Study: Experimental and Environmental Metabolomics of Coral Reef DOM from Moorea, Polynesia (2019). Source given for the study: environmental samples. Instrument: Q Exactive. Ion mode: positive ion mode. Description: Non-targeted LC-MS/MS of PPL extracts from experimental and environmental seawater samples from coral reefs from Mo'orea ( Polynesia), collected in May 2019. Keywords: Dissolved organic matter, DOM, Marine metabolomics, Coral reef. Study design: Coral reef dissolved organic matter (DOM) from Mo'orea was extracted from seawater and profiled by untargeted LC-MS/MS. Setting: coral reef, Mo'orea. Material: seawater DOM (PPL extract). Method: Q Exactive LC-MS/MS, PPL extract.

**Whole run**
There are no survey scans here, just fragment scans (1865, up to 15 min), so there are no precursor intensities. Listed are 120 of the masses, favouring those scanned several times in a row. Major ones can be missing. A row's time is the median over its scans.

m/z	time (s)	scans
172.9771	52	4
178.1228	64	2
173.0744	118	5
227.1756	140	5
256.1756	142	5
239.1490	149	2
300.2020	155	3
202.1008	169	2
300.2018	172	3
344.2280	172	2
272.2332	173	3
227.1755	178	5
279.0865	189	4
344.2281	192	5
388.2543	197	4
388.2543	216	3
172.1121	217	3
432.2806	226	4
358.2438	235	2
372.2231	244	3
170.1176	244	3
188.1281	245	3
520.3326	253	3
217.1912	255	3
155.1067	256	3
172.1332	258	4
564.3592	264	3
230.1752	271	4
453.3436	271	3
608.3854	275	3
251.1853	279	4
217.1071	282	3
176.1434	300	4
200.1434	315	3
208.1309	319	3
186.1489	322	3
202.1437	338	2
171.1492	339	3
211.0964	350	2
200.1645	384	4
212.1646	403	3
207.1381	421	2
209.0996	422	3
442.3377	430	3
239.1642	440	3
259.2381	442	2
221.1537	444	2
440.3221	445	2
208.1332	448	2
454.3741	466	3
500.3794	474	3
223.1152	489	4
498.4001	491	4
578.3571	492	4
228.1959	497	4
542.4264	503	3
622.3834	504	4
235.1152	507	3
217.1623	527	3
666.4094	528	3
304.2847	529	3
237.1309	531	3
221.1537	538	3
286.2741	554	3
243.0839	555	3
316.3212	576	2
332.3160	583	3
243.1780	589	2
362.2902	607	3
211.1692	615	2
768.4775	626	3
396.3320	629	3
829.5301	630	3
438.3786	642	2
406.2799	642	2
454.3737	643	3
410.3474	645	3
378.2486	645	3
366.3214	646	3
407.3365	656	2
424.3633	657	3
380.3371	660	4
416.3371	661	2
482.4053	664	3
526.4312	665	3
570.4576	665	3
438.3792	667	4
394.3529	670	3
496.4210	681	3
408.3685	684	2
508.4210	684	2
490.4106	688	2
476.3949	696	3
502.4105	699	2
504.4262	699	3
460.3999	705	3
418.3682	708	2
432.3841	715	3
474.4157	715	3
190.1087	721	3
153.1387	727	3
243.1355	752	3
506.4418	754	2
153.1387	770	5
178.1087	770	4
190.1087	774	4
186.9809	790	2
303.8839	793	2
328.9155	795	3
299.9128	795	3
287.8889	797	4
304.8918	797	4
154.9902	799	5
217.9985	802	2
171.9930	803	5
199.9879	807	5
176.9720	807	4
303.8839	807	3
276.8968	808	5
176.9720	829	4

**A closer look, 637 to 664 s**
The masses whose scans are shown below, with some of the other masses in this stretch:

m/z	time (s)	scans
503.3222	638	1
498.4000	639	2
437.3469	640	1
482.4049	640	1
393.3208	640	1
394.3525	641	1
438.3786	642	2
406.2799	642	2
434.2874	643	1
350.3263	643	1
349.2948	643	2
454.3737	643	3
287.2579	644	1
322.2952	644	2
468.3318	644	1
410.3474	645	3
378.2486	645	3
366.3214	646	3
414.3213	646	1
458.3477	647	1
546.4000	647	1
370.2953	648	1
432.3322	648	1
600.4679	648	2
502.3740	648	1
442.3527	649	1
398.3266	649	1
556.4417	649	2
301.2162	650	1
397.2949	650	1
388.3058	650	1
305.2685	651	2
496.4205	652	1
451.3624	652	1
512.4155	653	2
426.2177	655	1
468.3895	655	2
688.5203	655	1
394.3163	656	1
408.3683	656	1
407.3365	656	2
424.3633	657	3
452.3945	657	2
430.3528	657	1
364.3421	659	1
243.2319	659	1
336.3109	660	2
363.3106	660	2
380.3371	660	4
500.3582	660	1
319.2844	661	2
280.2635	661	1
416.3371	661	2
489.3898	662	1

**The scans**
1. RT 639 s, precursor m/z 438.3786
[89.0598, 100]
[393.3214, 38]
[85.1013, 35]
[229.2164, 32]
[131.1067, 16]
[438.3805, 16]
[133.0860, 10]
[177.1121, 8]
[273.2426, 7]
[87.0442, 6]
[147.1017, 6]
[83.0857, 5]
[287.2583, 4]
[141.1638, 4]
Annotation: Peaks explained: 393.3214 C21H45O6+, 229.2164 C14H29O2+, 85.1013 C6H13+. Likely formula C23H48O6 ([M+NH4]+, ion C23H52NO6+). Class: Organooxygen compounds.

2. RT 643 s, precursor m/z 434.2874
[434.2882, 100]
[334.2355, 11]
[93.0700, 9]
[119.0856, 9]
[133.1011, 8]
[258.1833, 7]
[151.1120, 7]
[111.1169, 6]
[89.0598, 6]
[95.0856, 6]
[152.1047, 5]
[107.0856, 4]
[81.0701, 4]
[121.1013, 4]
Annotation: Best ion formula, uncertain: C23H41NNaO5+. This ion alone may not settle the call.

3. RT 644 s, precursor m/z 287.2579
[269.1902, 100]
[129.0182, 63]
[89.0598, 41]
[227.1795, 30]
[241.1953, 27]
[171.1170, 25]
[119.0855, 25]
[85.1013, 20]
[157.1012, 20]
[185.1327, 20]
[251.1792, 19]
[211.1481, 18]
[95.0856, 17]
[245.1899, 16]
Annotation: Fragments: 119.0855 C9H11+, 95.0856 C7H11+, 85.1013 C6H13+. Best ion formula, uncertain: C17H35O3+. Much of the strong signal is not assigned to this ion.

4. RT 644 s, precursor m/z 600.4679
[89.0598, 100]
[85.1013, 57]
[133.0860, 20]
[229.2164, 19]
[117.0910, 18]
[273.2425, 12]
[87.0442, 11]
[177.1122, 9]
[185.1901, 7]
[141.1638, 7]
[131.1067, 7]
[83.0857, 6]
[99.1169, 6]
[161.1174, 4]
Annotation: Peaks explained: 229.2164 C14H29O2+, 133.0860 C6H13O3+, 89.0598 C4H9O2+, 85.1013 C6H13+. [M+NH4]+ of C30H62O10; probably Polidocanol, CCCCCCCCCCCCOCCOCCOCCOCCOCCOCCOCCOCCOCCO or a near isomer. Class: Organooxygen compounds.

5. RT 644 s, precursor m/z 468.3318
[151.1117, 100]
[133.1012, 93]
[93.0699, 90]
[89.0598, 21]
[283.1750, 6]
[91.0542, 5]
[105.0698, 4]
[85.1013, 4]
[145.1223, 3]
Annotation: Best ion formula, uncertain: C26H46NO6+.

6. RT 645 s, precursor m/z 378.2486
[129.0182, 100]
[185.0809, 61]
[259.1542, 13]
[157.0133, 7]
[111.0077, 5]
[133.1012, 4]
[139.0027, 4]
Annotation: Assigned product ions: 259.1542 C13H23O5+, 185.0809 C9H13O4+, 157.0133 C6H5O5+, 129.0182 C5H5O4+. Neutral formula C18H32O7 ([M+NH4]+); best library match Tributyl citrate, SMILES C(O)(CC(=O)OCCCC)(CC(=O)OCCCC)C(=O)OCCCC. Belongs to Carboxylic acids and derivatives.

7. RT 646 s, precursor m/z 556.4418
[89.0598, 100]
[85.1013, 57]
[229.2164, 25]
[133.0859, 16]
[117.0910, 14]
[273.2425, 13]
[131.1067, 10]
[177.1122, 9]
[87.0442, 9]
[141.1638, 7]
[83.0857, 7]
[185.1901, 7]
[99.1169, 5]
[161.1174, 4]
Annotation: Assigned ions: 229.2164 C14H29O2+, 133.0859 C6H13O3+, 89.0598 C4H9O2+, 85.1013 C6H13+. [M+NH4]+ of C28H58O9; a weak lead is Octaethylene glycol monododecyl ether, CCCCCCCCCCCCOCCOCCOCCOCCOCCOCCOCCOCCO or something close to it.

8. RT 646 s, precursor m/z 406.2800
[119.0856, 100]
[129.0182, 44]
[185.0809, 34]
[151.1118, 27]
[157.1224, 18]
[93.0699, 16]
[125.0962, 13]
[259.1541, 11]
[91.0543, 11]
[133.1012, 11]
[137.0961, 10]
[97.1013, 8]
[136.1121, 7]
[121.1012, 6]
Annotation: Peaks explained: 185.0809 C9H13O4+, 129.0182 C5H5O4+, 119.0856 C9H11+. Likely formula C20H36O7 ([M+NH4]+, ion C20H40NO7+).

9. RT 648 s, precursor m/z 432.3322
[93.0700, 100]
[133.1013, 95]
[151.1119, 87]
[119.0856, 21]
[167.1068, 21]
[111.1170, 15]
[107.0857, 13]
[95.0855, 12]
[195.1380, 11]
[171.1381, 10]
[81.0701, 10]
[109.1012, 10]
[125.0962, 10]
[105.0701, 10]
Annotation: Fragments: 151.1119 C10H15O+, 133.1013 C10H13+, 93.0700 C7H9+. Likely formula C23H42O6 ([M+NH4]+, ion C23H46NO6+).

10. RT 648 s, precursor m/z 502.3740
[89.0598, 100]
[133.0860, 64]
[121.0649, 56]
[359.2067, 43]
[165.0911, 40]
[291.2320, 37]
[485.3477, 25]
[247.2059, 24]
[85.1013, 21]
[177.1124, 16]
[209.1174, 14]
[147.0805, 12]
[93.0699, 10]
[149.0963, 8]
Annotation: Mass differences fit NH3 to 485.3477. Peaks explained: 485.3477 C27H49O7+, 359.2067 C18H31O7+, 165.0911 C10H13O2+, 121.0649 C8H9O+. Likely formula C27H48O7 ([M+NH4]+, ion C27H52NO7+). Class: Benzene and substituted derivatives.
Candidates for C27H48O7 [M+NH4]+, with the chance of each: CCCCCCC(C)(C)c1ccc(OCCOCCOCCOCCOCCOCCO)cc1 21% | CCCCCCCCCc1ccc(OCCOCCOCCOCCOCCOCCO)cc1 14% | something else 65%

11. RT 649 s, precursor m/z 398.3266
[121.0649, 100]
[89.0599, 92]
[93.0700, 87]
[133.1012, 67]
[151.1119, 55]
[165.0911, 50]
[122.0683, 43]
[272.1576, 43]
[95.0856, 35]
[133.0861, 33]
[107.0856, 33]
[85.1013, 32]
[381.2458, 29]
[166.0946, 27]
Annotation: Peaks explained: 133.1012 C10H13+, 121.0649 C8H9O+, 93.0700 C7H9+. Likely formula C23H40O4 ([M+NH4]+, ion C23H44NO4+).

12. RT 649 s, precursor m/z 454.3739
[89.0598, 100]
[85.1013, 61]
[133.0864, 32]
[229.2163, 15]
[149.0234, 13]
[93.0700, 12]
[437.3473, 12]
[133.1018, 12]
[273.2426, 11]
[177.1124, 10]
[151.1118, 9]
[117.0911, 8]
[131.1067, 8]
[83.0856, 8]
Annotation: Mass differences fit NH3 to 437.3473. Fragment formulas: 133.0864 C6H13O3+, 89.0598 C4H9O2+, 85.1013 C6H13+. [M+NH4]+ of C23H48O7; a weak lead is CCCCCCCCCCCOCCOCCOCCOCCOCCOCCO or something close to it. Class: Organooxygen compounds.

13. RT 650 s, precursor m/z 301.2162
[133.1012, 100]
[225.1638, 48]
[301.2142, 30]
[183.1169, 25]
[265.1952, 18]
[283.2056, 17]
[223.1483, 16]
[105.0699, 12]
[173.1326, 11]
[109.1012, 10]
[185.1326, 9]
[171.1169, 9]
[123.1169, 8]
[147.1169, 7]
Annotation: Peaks explained: 225.1638 C17H21+, 133.1012 C10H13+. Ion formula C20H29O2+; adduct and structure open.

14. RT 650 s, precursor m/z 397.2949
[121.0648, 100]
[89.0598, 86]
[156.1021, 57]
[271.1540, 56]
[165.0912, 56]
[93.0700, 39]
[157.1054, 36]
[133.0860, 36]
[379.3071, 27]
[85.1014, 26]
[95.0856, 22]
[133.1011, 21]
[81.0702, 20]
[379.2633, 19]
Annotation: Fragments: 271.1540 C14H23O5+, 165.0912 C10H13O2+, 121.0648 C8H9O+, 93.0700 C7H9+. Likely formula C23H40O5 ([M+H]+, ion C23H41O5+).
Candidates for C23H40O5 [M+H]+, with the chance of each: nonoxynol 4, CCCCCCCCCc1ccc(OCCOCCOCCOCCO)cc1 22% | something else 78%

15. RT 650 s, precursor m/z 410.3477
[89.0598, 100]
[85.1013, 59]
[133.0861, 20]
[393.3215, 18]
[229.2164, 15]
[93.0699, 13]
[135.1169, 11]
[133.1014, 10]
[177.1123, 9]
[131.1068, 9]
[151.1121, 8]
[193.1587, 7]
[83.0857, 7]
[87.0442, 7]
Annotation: Mass differences fit NH3 to 393.3215. Fragment formulas: 393.3215 C21H45O6+, 85.1013 C6H13+. [M+NH4]+ of C21H44O6; a weak lead is 2-[2-[2-[2-(2-undecoxyethoxy)ethoxy]ethoxy]ethoxy]ethanol, CCCCCCCCCCCOCCOCCOCCOCCOCCO or something close to it. Class: Organooxygen compounds.

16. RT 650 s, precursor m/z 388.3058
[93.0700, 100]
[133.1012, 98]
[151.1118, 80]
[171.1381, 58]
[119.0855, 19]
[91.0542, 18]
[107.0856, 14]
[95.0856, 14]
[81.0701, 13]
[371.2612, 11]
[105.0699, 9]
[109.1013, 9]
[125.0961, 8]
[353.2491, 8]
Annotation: Assigned ions: 133.1012 C10H13+, 93.0700 C7H9+. Likely formula C21H38O5 ([M+NH4]+, ion C21H42NO5+).

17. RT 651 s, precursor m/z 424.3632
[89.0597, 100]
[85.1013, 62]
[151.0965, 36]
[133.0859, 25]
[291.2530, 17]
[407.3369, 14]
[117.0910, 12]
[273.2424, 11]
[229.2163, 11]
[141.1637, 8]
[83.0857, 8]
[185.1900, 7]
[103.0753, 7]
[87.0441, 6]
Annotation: Mass differences fit NH3 to 407.3369. [M+NH4]+ of C22H46O6; probably Laureth-5, CCCCCCCCCCCCOCCOCCOCCOCCOCCO or a near isomer. Class: Organooxygen compounds.

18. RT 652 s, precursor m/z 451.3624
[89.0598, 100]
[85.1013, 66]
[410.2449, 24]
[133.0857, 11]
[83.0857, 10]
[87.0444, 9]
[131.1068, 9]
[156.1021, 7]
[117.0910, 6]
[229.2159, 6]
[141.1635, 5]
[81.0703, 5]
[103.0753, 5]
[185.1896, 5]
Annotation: Assigned product ions: 85.1013 C6H13+, 83.0857 C6H11+. Likely formula C24H50O7 ([M+H]+, ion C24H51O7+).

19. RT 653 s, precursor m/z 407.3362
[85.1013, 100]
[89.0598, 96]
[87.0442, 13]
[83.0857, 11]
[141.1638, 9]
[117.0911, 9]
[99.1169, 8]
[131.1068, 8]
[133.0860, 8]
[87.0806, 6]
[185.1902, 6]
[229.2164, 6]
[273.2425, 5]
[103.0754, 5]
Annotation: Elutes with scan 17, and together they fit one molecule, C22H46O6, as [M+NH4]+ there and [M+H]+ here. [M+H]+ of C22H46O6; a weak lead is Laureth-5, CCCCCCCCCCCCOCCOCCOCCOCCOCCO or something close to it. Class: Organooxygen compounds.

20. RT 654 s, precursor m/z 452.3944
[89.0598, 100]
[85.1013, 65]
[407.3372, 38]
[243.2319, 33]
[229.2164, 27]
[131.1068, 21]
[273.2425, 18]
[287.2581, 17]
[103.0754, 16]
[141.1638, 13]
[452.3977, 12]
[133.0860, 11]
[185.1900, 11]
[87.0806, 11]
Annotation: Mass differences fit C2H7N to 407.3372. Fragments: 407.3372 C22H47O6+, 243.2319 C15H31O2+, 229.2164 C14H29O2+, 85.1013 C6H13+. Likely formula C24H50O6 ([M+NH4]+, ion C24H54NO6+).

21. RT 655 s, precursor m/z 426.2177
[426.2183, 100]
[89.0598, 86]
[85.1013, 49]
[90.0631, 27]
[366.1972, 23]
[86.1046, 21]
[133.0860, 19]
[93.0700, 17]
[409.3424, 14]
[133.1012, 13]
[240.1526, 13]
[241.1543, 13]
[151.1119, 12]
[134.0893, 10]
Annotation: Mass differences fit C2H4O2 to 366.1972. Small ions: 133.1012 C10H13+, 133.0860 C6H13O3+, 93.0700 C7H9+, 89.0598 C4H9O2+, 85.1013 C6H13+.

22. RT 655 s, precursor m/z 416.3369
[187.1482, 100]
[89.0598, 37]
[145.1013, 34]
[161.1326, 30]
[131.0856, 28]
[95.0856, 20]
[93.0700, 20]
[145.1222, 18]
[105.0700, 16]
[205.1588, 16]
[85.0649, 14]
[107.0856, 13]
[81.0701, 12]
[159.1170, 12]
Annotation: Assigned product ions: 187.1482 C14H19+, 145.1013 C11H13+. Best ion formula, uncertain: C23H46NO5+.

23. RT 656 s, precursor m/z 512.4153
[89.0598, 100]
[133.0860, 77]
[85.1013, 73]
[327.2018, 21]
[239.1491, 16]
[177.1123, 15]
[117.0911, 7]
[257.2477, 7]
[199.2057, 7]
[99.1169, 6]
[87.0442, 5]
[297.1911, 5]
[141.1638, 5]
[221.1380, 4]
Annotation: Fragment formulas: 133.0860 C6H13O3+, 89.0598 C4H9O2+, 85.1013 C6H13+. [M+NH4]+ of C26H54O8; a weak lead is Dodecylheptaglycol, CCCCCCCCCCCCOCCOCCOCCOCCOCCOCCOCCO or something close to it. Class: Organooxygen compounds.

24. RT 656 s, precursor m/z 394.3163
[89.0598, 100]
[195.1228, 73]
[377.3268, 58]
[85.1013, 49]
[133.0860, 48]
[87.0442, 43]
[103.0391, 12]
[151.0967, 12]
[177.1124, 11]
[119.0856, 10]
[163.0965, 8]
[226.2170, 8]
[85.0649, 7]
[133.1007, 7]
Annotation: Fragments: 195.1228 C8H19O5+, 133.0860 C6H13O3+, 103.0391 C4H7O3+, 89.0598 C4H9O2+, 87.0442 C4H7O2+, 85.1013 C6H13+. Likely formula C20H40O6 ([M+NH4]+, ion C20H44NO6+).

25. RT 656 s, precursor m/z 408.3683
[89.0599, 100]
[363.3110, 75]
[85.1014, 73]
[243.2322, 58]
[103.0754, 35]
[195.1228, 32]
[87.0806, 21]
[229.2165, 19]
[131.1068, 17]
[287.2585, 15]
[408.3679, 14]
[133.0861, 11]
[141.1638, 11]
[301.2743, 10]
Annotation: Mass differences fit C2H7N to 363.3110. Peaks explained: 363.3110 C20H43O5+, 195.1228 C8H19O5+, 131.1068 C7H15O2+, 103.0754 C5H11O2+, 87.0806 C5H11O+, 85.1014 C6H13+. Best ion formula, uncertain: C22H50NO5+.
Candidates for C22H46O5 [M+NH4]+, with the chance of each: 1-[2-[2-[2-(2-ethoxyethoxy)ethoxy]ethoxy]ethoxy]dodecane, CCCCCCCCCCCCOCCOCCOCCOCCOCC 9% | 2-[2-[2-(2-tetradecoxyethoxy)ethoxy]ethoxy]ethanol, CCCCCCCCCCCCCCOCCOCCOCCOCCO 5% | something else 86%

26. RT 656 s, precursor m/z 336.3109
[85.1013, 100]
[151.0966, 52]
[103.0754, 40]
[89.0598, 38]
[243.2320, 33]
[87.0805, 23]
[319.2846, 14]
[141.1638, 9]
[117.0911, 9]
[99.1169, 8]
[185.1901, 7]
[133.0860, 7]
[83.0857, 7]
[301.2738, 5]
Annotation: Mass differences fit NH3 to 319.2846. Assigned product ions: 243.2320 C15H31O2+, 151.0966 C6H15O4+, 103.0754 C5H11O2+, 85.1013 C6H13+. [M+NH4]+ of C18H38O4; a weak lead is Triethylene Glycol Monododecyl Ether, CCCCCCCCCCCCOCCOCCOCCO or something close to it. Class: Organooxygen compounds.

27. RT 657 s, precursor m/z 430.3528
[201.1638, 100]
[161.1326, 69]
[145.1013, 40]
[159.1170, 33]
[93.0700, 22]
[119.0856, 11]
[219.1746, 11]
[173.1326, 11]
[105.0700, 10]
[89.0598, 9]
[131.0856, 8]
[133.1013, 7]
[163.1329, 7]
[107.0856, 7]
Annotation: Likely formula C24H44O5 ([M+NH4]+, ion C24H48NO5+). A better scan would help confirm this.

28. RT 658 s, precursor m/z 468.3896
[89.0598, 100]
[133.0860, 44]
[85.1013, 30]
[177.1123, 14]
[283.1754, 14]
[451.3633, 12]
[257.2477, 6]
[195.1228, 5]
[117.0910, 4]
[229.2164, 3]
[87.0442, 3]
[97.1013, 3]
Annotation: Comes out with scan 18, and the two masses fit one molecule, C24H50O7, as [M+H]+ there and [M+NH4]+ here. The ion is then C24H54NO7+.
Candidates for C24H50O7 [M+NH4]+, with the chance of each: Hexaethylene glycol monododecyl ether, CCCCCCCCCCCCOCCOCCOCCOCCOCCOCCO 38% | CCCCCCCCCCC(C)OCCOCCOCCOCCOCCOCCO (in silico) 5% | something else 57%

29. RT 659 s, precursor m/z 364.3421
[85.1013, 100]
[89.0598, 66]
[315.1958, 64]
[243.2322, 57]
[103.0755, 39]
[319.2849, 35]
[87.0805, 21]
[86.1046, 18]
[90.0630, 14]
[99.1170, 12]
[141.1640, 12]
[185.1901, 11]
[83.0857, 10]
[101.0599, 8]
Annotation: Mass differences fit C2H7N to 319.2849. Assigned product ions: 319.2849 C18H39O4+, 103.0755 C5H11O2+, 85.1013 C6H13+. Best ion formula, uncertain: C20H46NO4+.

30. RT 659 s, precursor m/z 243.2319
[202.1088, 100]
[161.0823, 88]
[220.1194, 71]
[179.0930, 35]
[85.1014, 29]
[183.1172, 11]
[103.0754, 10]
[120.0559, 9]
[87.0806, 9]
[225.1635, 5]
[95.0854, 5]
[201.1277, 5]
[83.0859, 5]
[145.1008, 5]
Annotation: Ion formula C15H31O2+; adduct and structure open. A better scan would help confirm this. Much of the strong signal is not assigned to this ion.

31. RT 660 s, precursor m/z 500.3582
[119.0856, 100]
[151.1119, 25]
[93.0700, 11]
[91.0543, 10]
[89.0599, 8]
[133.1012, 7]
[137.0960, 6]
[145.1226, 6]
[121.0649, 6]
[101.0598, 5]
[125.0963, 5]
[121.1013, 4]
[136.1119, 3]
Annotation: Peaks explained: 151.1119 C10H15O+, 119.0856 C9H11+, 93.0700 C7H9+. Best ion formula, uncertain: C27H50NO7+.

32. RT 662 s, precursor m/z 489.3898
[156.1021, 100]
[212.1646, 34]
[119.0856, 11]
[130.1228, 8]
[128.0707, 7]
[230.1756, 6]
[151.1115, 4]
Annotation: Best ion formula, uncertain: C26H53N2O6+. This ion alone may not settle the call.

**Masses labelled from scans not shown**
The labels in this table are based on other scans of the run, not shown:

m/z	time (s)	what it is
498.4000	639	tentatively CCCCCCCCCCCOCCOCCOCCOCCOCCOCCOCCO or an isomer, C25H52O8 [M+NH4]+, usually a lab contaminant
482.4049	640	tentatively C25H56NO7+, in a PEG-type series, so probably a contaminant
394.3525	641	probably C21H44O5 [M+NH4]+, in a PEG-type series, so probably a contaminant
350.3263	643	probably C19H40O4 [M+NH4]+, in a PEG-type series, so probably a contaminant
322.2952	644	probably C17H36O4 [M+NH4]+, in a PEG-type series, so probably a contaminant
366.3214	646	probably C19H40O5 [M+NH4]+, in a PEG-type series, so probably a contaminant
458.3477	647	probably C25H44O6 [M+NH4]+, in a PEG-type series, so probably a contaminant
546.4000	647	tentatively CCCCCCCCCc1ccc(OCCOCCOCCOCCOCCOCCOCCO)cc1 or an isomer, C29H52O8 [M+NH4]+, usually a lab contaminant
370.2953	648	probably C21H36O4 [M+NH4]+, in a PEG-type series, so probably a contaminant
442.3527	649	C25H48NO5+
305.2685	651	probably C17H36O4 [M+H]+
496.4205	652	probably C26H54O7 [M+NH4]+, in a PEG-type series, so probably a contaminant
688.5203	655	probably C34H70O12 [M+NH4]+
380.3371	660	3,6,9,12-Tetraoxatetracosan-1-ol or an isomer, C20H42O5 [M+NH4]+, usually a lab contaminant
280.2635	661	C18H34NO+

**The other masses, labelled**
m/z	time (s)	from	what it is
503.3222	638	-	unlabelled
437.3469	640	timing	probably [M+H]+ of the molecule that gives 454.3737 (tentatively CCCCCCCCCCCOCCOCCOCCOCCOCCOCCO or an isomer), usually a lab contaminant
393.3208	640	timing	probably [M+H]+ of the molecule that gives 410.3474 (C21H44O6), usually a lab contaminant
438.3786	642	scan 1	probably C23H48O6 [M+NH4]+, in a PEG-type series, so probably a contaminant
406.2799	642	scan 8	probably C20H36O7 [M+NH4]+
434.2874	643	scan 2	tentatively C23H41NNaO5+
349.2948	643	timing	probably [M+H]+ of the molecule that gives 366.3214 (C19H40O5), in a PEG-type series, so probably a contaminant
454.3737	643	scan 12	tentatively CCCCCCCCCCCOCCOCCOCCOCCOCCOCCO or an isomer, C23H48O7 [M+NH4]+, usually a lab contaminant
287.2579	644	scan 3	tentatively C17H35O3+ (the spectrum may be mixed)
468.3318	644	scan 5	tentatively C26H46NO6+
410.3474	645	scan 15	tentatively 2-[2-[2-[2-(2-undecoxyethoxy)ethoxy]ethoxy]ethoxy]ethanol or an isomer, C21H44O6 [M+NH4]+, usually a lab contaminant
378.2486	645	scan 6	putatively Tributyl citrate, C18H32O7 [M+NH4]+, usually a lab contaminant
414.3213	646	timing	probably [M+NH4]+ of the molecule that gives 397.2949 (C23H40O5)
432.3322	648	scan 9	probably C23H42O6 [M+NH4]+
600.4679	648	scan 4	likely Polidocanol or an isomer, C30H62O10 [M+NH4]+, usually a lab contaminant
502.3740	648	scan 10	probably C27H48O7 [M+NH4]+, in a PEG-type series, so probably a contaminant
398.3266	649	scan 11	probably C23H40O4 [M+NH4]+
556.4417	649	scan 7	tentatively Octaethylene glycol monododecyl ether or an isomer, C28H58O9 [M+NH4]+, usually a lab contaminant
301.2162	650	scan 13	C20H29O2+
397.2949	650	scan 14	probably C23H40O5 [M+H]+
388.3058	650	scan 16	probably C21H38O5 [M+NH4]+
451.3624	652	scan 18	probably C24H50O7 [M+H]+
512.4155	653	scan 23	tentatively Dodecylheptaglycol or an isomer, C26H54O8 [M+NH4]+, usually a lab contaminant
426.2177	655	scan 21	unlabelled
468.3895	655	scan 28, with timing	probably [M+NH4]+ of the molecule that gives 451.3624 (C24H50O7)
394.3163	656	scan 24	probably C20H40O6 [M+NH4]+
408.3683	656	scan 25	tentatively C22H50NO5+, in a PEG-type series, so probably a contaminant
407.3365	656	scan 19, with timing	probably [M+H]+ of the molecule that gives 424.3633 (likely Laureth-5 or an isomer), usually a lab contaminant
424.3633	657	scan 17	likely Laureth-5 or an isomer, C22H46O6 [M+NH4]+, usually a lab contaminant
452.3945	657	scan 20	probably C24H50O6 [M+NH4]+, in a PEG-type series, so probably a contaminant
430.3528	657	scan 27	probably C24H44O5 [M+NH4]+
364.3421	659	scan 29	tentatively C20H46NO4+, in a PEG-type series, so probably a contaminant
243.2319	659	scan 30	probably C15H31O2+ (the spectrum may be mixed)
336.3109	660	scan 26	tentatively Triethylene Glycol Monododecyl Ether or an isomer, C18H38O4 [M+NH4]+, usually a lab contaminant
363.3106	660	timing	probably [M+H]+ of the molecule that gives 380.3371 (3,6,9,12-Tetraoxatetracosan-1-ol or an isomer), usually a lab contaminant
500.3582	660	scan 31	tentatively C27H50NO7+
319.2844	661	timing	probably [M+H]+ of the molecule that gives 336.3109 (tentatively Triethylene Glycol Monododecyl Ether or an isomer), usually a lab contaminant
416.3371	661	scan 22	tentatively C23H46NO5+
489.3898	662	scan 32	tentatively C26H53N2O6+

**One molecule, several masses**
- At 643 s, 2 masses probably come from one molecule, tentatively CCCCCCCCCCCOCCOCCOCCOCCOCCOCCO or an isomer (C23H48O7), usually a lab contaminant: 454.3737 [M+NH4]+ and 437.3469 [M+H]+.
- At 645 s, 2 masses probably come from one molecule, tentatively 2-[2-[2-[2-(2-undecoxyethoxy)ethoxy]ethoxy]ethoxy]ethanol or an isomer (C21H44O6), usually a lab contaminant: 410.3474 [M+NH4]+ and 393.3208 [M+H]+.
- At 646 s, 2 masses probably come from one molecule, C19H40O5, in a PEG-type series, so probably a contaminant: 366.3214 [M+NH4]+ and 349.2948 [M+H]+.
- At 650 s, 2 masses probably come from one molecule, C23H40O5: 397.2949 [M+H]+ and 414.3213 [M+NH4]+.
- At 652 s, 2 masses probably come from one molecule, C24H50O7: 451.3624 [M+H]+ and 468.3895 [M+NH4]+.
- At 657 s, 2 masses probably come from one molecule, likely Laureth-5 or an isomer (C22H46O6), usually a lab contaminant: 424.3633 [M+NH4]+ and 407.3365 [M+H]+.
- At 660 s, 2 masses probably come from one molecule, tentatively Triethylene Glycol Monododecyl Ether or an isomer (C18H38O4), usually a lab contaminant: 336.3109 [M+NH4]+ and 319.2844 [M+H]+.
- At 660 s, 2 masses probably come from one molecule, 3,6,9,12-Tetraoxatetracosan-1-ol or an isomer (C20H42O5), usually a lab contaminant: 380.3371 [M+NH4]+ and 363.3106 [M+H]+.